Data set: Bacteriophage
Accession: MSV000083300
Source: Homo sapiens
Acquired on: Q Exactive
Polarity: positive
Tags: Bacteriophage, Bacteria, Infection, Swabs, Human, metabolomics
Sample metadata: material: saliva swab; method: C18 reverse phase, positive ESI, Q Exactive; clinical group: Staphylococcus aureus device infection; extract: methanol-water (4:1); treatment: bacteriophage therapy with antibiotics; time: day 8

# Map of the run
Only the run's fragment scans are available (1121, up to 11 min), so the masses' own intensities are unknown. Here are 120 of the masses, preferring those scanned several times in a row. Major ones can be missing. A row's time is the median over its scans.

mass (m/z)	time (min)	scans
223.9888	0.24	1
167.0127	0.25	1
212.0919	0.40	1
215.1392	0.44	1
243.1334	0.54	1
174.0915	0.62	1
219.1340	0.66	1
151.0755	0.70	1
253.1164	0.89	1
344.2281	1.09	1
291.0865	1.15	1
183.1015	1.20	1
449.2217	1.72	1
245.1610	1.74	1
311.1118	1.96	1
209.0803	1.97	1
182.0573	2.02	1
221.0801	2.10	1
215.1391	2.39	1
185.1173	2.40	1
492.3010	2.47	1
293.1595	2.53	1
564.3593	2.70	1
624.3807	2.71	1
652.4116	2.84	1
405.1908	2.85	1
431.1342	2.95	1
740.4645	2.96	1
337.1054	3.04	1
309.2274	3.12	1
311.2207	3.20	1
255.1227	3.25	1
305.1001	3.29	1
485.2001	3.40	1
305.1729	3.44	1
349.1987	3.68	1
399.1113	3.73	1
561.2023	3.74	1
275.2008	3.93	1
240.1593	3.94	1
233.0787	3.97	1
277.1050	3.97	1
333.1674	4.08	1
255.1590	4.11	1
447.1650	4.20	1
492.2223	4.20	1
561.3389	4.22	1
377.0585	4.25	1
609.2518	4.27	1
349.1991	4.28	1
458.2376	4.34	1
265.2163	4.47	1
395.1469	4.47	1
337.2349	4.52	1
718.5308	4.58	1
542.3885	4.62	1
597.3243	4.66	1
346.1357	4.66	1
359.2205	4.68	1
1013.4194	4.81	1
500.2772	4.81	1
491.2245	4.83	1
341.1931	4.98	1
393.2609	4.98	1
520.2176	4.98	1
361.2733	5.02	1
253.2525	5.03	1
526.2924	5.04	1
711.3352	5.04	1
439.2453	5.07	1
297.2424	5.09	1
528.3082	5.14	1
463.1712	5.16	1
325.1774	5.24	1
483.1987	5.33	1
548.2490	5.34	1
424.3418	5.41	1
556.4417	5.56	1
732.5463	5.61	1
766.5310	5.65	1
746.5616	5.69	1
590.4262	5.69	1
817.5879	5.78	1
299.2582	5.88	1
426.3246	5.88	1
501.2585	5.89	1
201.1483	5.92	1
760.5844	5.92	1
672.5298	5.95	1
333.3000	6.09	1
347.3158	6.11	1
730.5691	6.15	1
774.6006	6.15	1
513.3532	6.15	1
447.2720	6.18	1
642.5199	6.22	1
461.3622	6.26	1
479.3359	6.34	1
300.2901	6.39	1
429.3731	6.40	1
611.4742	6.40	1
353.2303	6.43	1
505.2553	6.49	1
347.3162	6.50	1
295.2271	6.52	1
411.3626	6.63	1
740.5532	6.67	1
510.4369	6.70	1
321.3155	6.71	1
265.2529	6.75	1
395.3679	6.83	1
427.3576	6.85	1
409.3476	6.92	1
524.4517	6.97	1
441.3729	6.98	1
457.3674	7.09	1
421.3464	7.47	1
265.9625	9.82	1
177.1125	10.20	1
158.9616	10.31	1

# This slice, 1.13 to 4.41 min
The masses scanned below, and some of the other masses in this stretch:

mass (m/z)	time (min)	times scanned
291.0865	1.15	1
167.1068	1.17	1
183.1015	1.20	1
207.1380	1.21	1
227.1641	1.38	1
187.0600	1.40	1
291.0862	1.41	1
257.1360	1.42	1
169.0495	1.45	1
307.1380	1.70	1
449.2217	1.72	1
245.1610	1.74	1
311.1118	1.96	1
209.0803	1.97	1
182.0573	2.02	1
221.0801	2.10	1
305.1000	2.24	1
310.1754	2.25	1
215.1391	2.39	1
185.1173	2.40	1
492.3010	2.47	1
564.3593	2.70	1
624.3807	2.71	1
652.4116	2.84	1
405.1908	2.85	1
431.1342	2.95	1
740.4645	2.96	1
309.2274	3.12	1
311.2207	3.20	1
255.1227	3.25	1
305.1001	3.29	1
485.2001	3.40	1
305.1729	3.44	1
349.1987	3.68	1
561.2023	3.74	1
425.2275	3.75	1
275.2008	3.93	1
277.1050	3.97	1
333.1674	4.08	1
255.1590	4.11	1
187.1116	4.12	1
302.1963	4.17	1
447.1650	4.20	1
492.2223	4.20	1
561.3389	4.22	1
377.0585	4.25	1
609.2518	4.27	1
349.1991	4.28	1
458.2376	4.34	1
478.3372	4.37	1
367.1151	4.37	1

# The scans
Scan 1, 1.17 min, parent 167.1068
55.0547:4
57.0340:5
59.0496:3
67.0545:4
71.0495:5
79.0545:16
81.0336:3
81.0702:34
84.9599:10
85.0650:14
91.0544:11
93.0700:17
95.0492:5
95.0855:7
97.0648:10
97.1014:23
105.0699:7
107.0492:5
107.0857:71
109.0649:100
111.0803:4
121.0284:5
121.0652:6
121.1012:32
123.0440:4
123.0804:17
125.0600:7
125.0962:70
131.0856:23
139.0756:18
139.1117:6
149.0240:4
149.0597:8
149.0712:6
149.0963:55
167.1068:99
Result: The ion is C10H15O2+. (p = 1.00).
Assigned peaks:
- 167.1068 C10H15O2+ precursor
- 149.0963 C10H13O+ (H2O lost)
- 139.1117 C9H15O+ (CO lost)
- 139.0756 C8H11O2+ (C2H4 lost)
- 131.0856 C10H11+ (2 H2O lost)
- 125.0962 C8H13O+ (C2H2O lost)
- 125.0600 C7H9O2+ (C3H6 lost)
- 123.0804 C8H11O+ (C2H4O lost)
- 121.1012 C9H13+ (CH2O2 lost)
- 121.0652 C8H9O+ (C2H6O lost)
- 109.0649 C7H9O+ (C3H6O lost)
- 107.0857 C8H11+ (C2H4O2 lost)
- 107.0492 C7H7O+ (C3H8O lost)
- 105.0699 C8H9+ (C2H6O2 lost)
- 97.1014 C7H13+ (C3H2O2 lost)
- 97.0648 C6H9O+ (C4H6O lost)
- 95.0855 C7H11+ (C3H4O2 lost)
- 95.0492 C6H7O+ (C4H8O lost)
- 93.0700 C7H9+ (C3H6O2 lost)
- 91.0544 C7H7+ (C3H8O2 lost)
- 85.0650 C5H9O+ (C5H6O lost)
- 81.0702 C6H9+ (C4H6O2 lost)
- 79.0545 C6H7+ (C4H8O2 lost)
- 71.0495 C4H7O+ (C6H8O lost)
- 57.0340 C3H5O+ (C7H10O lost)
- 55.0547 C4H7+ (C6H8O2 lost)

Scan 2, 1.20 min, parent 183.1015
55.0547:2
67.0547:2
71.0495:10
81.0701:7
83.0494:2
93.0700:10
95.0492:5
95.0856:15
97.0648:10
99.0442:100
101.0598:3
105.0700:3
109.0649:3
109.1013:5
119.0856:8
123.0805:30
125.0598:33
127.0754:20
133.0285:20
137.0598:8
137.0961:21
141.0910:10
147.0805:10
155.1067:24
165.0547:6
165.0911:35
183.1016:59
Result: Likely formula C10H14O3 ([M+H]+, ion C10H15O3+). (p = 0.81).
Assigned peaks:
- 183.1016 C10H15O3+ precursor
- 165.0911 C10H13O2+ (H2O lost)
- 155.1067 C9H15O2+ (CO lost)
- 147.0805 C10H11O+ (2 H2O lost)
- 141.0910 C8H13O2+ (C2H2O lost)
- 137.0961 C9H13O+ (CH2O2 lost)
- 137.0598 C8H9O2+ (C2H6O lost)
- 127.0754 C7H11O2+ (C3H4O lost)
- 125.0598 C7H9O2+ (C3H6O lost)
- 123.0805 C8H11O+ (C2H4O2 lost)
- 119.0856 C9H11+ (CH2O2 + H2O lost)
- 109.1013 C8H13+ (C2H2O3 lost)
- 99.0442 C5H7O2+ (C5H8O lost)
- 97.0648 C6H9O+ (C4H6O2 lost)
- 95.0856 C7H11+ (C3H4O3 lost)
- 95.0492 C6H7O+ (C4H8O2 lost)
- 93.0700 C7H9+ (C3H6O3 lost)
- 81.0701 C6H9+ (C4H6O3 lost)
- 71.0495 C4H7O+ (C6H8O2 lost)

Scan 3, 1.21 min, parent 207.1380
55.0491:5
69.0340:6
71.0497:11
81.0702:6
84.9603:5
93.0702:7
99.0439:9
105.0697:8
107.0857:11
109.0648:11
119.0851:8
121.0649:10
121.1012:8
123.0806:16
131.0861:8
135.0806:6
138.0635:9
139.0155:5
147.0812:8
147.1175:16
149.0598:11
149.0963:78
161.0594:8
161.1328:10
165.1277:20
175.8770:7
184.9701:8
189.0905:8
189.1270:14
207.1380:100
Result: The ion is C13H19O2+. (p = 1.00).
Assigned peaks:
- 207.1380 C13H19O2+ precursor
- 189.1270 C13H17O+ (H2O lost)
- 165.1277 C11H17O+ (C2H2O lost)
- 161.1328 C12H17+ (CH2O2 lost)
- 149.0963 C10H13O+ (C3H6O lost)
- 149.0598 C9H9O2+ (C4H10 lost)
- 147.1175 C11H15+ (C2H4O2 lost)
- 147.0812 C10H11O+ (C3H8O lost)
- 135.0806 C9H11O+ (C4H8O lost)
- 131.0861 C10H11+ (C3H8O2 lost)
- 123.0806 C8H11O+ (C5H8O lost)
- 121.1012 C9H13+ (C4H6O2 lost)
- 121.0649 C8H9O+ (C5H10O lost)
- 119.0851 C9H11+ (C4H8O2 lost)
- 109.0648 C7H9O+ (C6H10O lost)
- 107.0857 C8H11+ (C5H8O2 lost)
- 105.0697 C8H9+ (C5H10O2 lost)
- 99.0439 C5H7O2+ (C8H12 lost)
- 93.0702 C7H9+ (C6H10O2 lost)
- 81.0702 C6H9+ (C7H10O2 lost)
- 71.0497 C4H7O+ (C9H12O lost)
- 69.0340 C4H5O+ (C9H14O lost)

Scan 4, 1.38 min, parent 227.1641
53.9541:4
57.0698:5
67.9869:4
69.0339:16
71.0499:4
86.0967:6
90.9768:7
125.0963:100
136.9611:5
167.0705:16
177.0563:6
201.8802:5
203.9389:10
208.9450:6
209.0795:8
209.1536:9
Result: The ion is C13H23O3+. (p = 0.93).
Assigned peaks:
- 209.1536 C13H21O2+ (H2O lost)
- 125.0963 C8H13O+ (C5H10O2 lost)
- 71.0499 C4H7O+ (C9H16O2 lost)
- 69.0339 C4H5O+ (C9H18O2 lost)
- 57.0698 C4H9+ (C9H14O3 lost)

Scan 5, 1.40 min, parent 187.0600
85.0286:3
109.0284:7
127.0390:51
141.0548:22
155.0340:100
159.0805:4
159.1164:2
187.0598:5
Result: Likely formula C8H10O5 ([M+H]+, ion C8H11O5+). (p = 0.96).
Chance of each structure for C8H10O5 [M+H]+:
- 5,6-dimethoxybenzene-1,2,4-triol, COc1c(O)cc(O)c(O)c1OC 8%
- 3,6-dimethoxybenzene-1,2,4-triol, COc1cc(O)c(OC)c(O)c1O (in silico) 7%
- 2,4-dimethoxybenzene-1,3,5-triol, COc1c(O)cc(O)c(OC)c1O 4%
- 4R-Talactone B, COC(=O)CC1=C(O)C(=O)OC1C 4%
- not listed 77%
Assigned peaks:
- 187.0598 C8H11O5+ precursor
- 155.0340 C7H7O4+ (CH4O lost)
- 141.0548 C7H9O3+ (CH2O2 lost)
- 127.0390 C6H7O3+ (C2H4O2 lost)
- 109.0284 C6H5O2+ (C2H6O3 lost)

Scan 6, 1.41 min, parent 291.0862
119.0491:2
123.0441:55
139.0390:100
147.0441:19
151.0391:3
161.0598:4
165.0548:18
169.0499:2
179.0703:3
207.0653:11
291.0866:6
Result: epicatechin, C15H14O6, [M+H]+, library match (level 2). SMILES Oc1cc(O)c2c(c1)OC(c1ccc(O)c(O)c1)C(O)C2 The isomer 3`,4,4`,5,7-Pentahydroxyflavan (Oc1cc(O)c2c(c1)OC(c1ccc(O)c(O)c1)CC2O) fits about as well. Belongs to Phenylpropanoids and polyketides / Flavonoids.
Assigned peaks:
- 291.0866 C15H15O6+ precursor
- 207.0653 C11H11O4+ (C4H4O2 lost)
- 179.0703 C10H11O3+ (C5H4O3 lost)
- 169.0499 C8H9O4+ (C7H6O2 lost)
- 165.0548 C9H9O3+ (C6H6O3 lost)
- 161.0598 C10H9O2+ (C5H6O4 lost)
- 151.0391 C8H7O3+ (C7H8O3 lost)
- 147.0441 C9H7O2+ (C6H8O4 lost)
- 139.0390 C7H7O3+ (C8H8O3 lost)
- 123.0441 C7H7O2+ (C8H8O4 lost)
- 119.0491 C8H7O+ (C7H8O5 lost)

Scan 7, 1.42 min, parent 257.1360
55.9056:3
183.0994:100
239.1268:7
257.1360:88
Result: The ion is C11H22NaO5+. (p = 0.95).
Chance of each structure for C11H22O5 [M+Na]+:
- Methyl 3,7,9-trihydroxydecanoate, COC(=O)CC(O)CCCC(O)CC(C)O 9%
- not listed 91%
Assigned peaks:
- 257.1360 C11H22NaO5+ precursor
- 183.0994 C8H16NaO3+ (C3H6O2 lost)

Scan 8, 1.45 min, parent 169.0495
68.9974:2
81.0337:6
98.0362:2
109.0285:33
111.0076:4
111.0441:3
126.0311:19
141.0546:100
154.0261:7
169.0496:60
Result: Likely formula C8H8O4 ([M+H]+, ion C8H9O4+). (p = 0.85).
Assigned peaks:
- 169.0496 C8H9O4+ precursor
- 141.0546 C7H9O3+ (CO lost)
- 126.0311 C6H6O3+•
- 109.0285 C6H5O2+ (C2H4O2 lost)
- 81.0337 C5H5O+ (C3H4O3 lost)

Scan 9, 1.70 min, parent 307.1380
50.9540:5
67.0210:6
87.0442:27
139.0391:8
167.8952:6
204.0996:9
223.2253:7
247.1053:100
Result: Low-mass fragments fit 139.0391 C7H7O3+, 87.0442 C4H7O2+. No confident formula. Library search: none.

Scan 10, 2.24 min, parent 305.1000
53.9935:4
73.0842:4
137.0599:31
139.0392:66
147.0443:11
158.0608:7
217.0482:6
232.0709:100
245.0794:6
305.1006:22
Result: Low-mass fragments fit 139.0392 C7H7O3+, 137.0599 C8H9O2+. Ranked ion formulas (unconfirmed): C11H22KO7+ 0.18; C9H22O9P+ 0.09. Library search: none.

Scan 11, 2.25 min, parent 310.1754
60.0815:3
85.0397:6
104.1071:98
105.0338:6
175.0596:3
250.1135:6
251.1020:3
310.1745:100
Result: Low-mass fragments fit 104.1071 C5H14NO+, 85.0397 C3H5N2O+. Often a marker: 104.1071 (choline); isomers are possible. Ranked ion formulas (unconfirmed): C15H24N3O4+ 0.18. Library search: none.

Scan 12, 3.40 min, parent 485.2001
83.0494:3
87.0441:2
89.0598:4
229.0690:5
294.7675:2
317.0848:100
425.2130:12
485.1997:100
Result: Likely formula C21H34O11 ([M+Na]+, ion C21H34NaO11+). (p = 0.95).
Assigned peaks:
- 485.1997 C21H34NaO11+ precursor
- 317.0848 C11H18NaO9+ (C10H16O2 lost)
- 229.0690 C8H14NaO6+

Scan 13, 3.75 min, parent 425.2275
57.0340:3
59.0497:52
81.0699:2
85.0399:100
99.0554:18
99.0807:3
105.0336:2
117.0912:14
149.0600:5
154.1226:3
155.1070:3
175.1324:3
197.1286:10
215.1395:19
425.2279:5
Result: Low-mass fragments fit 117.0912 C6H13O2+, 99.0554 C4H7N2O+, 85.0399 C3H5N2O+, 59.0497 C3H7O+. Ranked ion formulas (unconfirmed): C21H33N2O7+ 0.22. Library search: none.

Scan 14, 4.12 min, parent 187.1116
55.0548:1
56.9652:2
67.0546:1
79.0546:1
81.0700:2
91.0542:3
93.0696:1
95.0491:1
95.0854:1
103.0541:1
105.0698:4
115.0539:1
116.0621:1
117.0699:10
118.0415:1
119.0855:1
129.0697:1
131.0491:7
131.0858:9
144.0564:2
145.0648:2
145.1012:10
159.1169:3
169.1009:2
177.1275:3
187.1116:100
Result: The ion is C13H15O+. (p = 0.99).
Assigned peaks:
- 187.1116 C13H15O+ precursor
- 169.1009 C13H13+ (H2O lost)
- 159.1169 C12H15+ (CO lost)
- 145.1012 C11H13+ (C2H2O lost)
- 145.0648 C10H9O+ (C3H6 lost)
- 144.0564 C10H8O+•
- 131.0858 C10H11+ (C3H4O lost)
- 131.0491 C9H7O+ (C4H8 lost)
- 129.0697 C10H9+ (C3H6O lost)
- 119.0855 C9H11+ (C4H4O lost)
- 118.0415 C8H6O+•
- 117.0699 C9H9+ (C4H6O lost)
- 116.0621 C9H8+•
- 115.0539 C9H7+ (C4H8O lost)
- 105.0698 C8H9+ (C5H6O lost)
- 103.0541 C8H7+ (C5H8O lost)
- 95.0854 C7H11+ (C6H4O lost)
- 95.0491 C6H7O+ (C7H8 lost)
- 93.0696 C7H9+ (C6H6O lost)
- 91.0542 C7H7+ (C6H8O lost)
- 81.0700 C6H9+ (C7H6O lost)
- 79.0546 C6H7+ (C7H8O lost)
- 67.0546 C5H7+ (C8H8O lost)
- 55.0548 C4H7+ (C9H8O lost)

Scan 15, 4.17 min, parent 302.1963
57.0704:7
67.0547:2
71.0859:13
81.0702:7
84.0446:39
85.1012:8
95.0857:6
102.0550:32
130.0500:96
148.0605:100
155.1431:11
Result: [M+H]+, C15H27NO5, CCCCCCCCCC(=O)NC(CCC(=O)O)C(=O)O, Glu-C10:0 [level 2].
Assigned peaks:
- 155.1431 C10H19O+ (C5H9NO4 lost)
- 148.0605 C5H10NO4+ (C10H18O lost)
- 130.0500 C5H8NO3+ (C10H20O2 lost)
- 102.0550 C4H8NO2+
- 95.0857 C7H11+
- 85.1012 C6H13+
- 84.0446 C4H6NO+
- 81.0702 C6H9+
- 71.0859 C5H11+
- 67.0547 C5H7+
- 57.0704 C4H9+

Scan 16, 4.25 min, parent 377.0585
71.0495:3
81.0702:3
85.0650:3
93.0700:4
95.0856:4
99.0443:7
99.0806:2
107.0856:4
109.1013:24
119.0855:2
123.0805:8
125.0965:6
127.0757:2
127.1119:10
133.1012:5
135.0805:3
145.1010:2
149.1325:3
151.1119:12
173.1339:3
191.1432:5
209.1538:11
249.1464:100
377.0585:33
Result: Low-mass fragments fit 151.1119 C10H15O+, 133.1012 C10H13+, 127.1119 C8H15O+, 125.0965 C8H13O+, 123.0805 C8H11O+, 109.1013 C8H13+, 99.0443 C5H7O2+. No confident formula. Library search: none.

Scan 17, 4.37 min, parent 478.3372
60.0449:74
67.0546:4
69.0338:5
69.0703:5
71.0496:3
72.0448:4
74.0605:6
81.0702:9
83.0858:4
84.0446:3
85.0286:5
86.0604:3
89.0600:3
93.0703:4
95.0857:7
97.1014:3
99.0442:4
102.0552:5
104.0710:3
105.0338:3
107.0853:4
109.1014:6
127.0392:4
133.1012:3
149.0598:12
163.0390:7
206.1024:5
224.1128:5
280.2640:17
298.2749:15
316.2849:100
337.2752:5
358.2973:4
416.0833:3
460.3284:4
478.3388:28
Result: The ion is C24H48NO8+. (p = 0.96). Class: Sphingolipids.
Assigned peaks:
- 478.3388 C24H48NO8+ precursor
- 337.2752 C21H37O3+
- 316.2849 C18H38NO3+ (C6H10O5 lost)
- 298.2749 C18H36NO2+ (C6H12O6 lost)
- 280.2640 C18H34NO+ (C6H14O7 lost)
- 224.1128 C8H18NO6+
- 206.1024 C8H16NO5+
- 163.0390 C9H7O3+
- 149.0598 C9H9O2+
- 127.0392 C6H7O3+
- 109.1014 C8H13+
- 102.0552 C4H8NO2+
- 95.0857 C7H11+
- 85.0286 C4H5O2+
- 81.0702 C6H9+
- 74.0605 C3H8NO+
- 72.0448 C3H6NO+
- 69.0703 C5H9+
- 69.0338 C4H5O+
- 67.0546 C5H7+
- 60.0449 C2H6NO+

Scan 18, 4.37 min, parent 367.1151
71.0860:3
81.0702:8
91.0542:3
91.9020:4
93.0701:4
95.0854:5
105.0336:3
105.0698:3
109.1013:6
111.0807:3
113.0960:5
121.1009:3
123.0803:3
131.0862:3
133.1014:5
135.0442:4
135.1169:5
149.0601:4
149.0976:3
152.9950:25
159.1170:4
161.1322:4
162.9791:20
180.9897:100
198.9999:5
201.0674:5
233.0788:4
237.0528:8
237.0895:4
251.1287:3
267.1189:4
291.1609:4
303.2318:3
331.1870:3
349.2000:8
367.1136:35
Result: Precursor ion composition C14H24O9P+; no structure assigned.
Assigned peaks:
- 367.1136 C14H24O9P+ precursor
- 237.0895 C9H18O5P+ (C5H6O4 lost)
- 237.0528 C8H14O6P+ (C6H10O3 lost)
- 233.0788 C6H18O7P+ (C8H6O2 lost)
- 201.0674 C9H14O3P+ (C5H10O6 lost)
- 198.9999 C4H8O7P+ (C10H16O2 lost)
- 180.9897 C4H6O6P+ (C10H18O3 lost)
- 162.9791 C4H4O5P+
- 159.1170 C12H15+
- 152.9950 C3H6O5P+
- 149.0601 C9H9O2+
- 135.1169 C10H15+
- 133.1014 C10H13+
- 113.0960 C7H13O+
- 109.1013 C8H13+
- 95.0854 C7H11+
- 81.0702 C6H9+

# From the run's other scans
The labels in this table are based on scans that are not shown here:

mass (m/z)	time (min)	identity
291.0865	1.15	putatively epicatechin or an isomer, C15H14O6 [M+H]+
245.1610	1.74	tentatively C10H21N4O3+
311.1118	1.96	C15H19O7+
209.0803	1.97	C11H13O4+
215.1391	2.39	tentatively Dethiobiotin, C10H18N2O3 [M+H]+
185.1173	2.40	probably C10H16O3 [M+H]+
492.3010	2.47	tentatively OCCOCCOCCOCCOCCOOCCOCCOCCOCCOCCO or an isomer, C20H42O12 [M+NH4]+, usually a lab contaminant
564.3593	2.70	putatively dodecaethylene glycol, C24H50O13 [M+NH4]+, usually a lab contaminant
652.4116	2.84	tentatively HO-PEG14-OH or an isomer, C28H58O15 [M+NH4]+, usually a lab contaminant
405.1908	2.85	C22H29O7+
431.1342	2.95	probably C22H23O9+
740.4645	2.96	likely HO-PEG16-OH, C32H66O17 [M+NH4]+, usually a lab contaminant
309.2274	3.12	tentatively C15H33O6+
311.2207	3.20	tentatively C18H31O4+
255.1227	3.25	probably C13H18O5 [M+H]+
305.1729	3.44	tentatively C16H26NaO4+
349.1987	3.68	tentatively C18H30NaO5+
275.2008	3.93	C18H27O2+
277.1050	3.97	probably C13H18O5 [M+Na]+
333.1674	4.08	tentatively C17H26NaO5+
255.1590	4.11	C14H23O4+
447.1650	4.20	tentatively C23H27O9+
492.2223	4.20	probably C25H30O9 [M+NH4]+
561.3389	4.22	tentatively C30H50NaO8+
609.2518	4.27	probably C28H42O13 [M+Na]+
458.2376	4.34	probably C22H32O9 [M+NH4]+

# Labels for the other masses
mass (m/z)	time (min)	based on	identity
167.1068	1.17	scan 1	C10H15O2+
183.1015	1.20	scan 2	probably C10H14O3 [M+H]+
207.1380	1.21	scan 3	C13H19O2+
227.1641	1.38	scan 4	C13H23O3+
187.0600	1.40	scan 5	probably C8H10O5 [M+H]+
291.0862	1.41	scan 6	putatively epicatechin or an isomer, C15H14O6 [M+H]+
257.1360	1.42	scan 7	C11H22NaO5+
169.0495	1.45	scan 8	probably C8H8O4 [M+H]+
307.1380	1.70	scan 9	unassigned
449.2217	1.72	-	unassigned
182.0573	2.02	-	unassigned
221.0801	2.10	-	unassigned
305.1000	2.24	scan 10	unassigned
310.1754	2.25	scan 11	unassigned
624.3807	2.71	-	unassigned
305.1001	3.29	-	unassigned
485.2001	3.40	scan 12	probably C21H34O11 [M+Na]+
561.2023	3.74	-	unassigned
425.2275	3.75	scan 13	unassigned
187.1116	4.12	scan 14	C13H15O+
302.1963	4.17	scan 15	putatively Glu-C10:0, C15H27NO5 [M+H]+
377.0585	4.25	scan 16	unassigned
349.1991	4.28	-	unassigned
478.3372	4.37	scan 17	C24H48NO8+
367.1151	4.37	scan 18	C14H24O9P+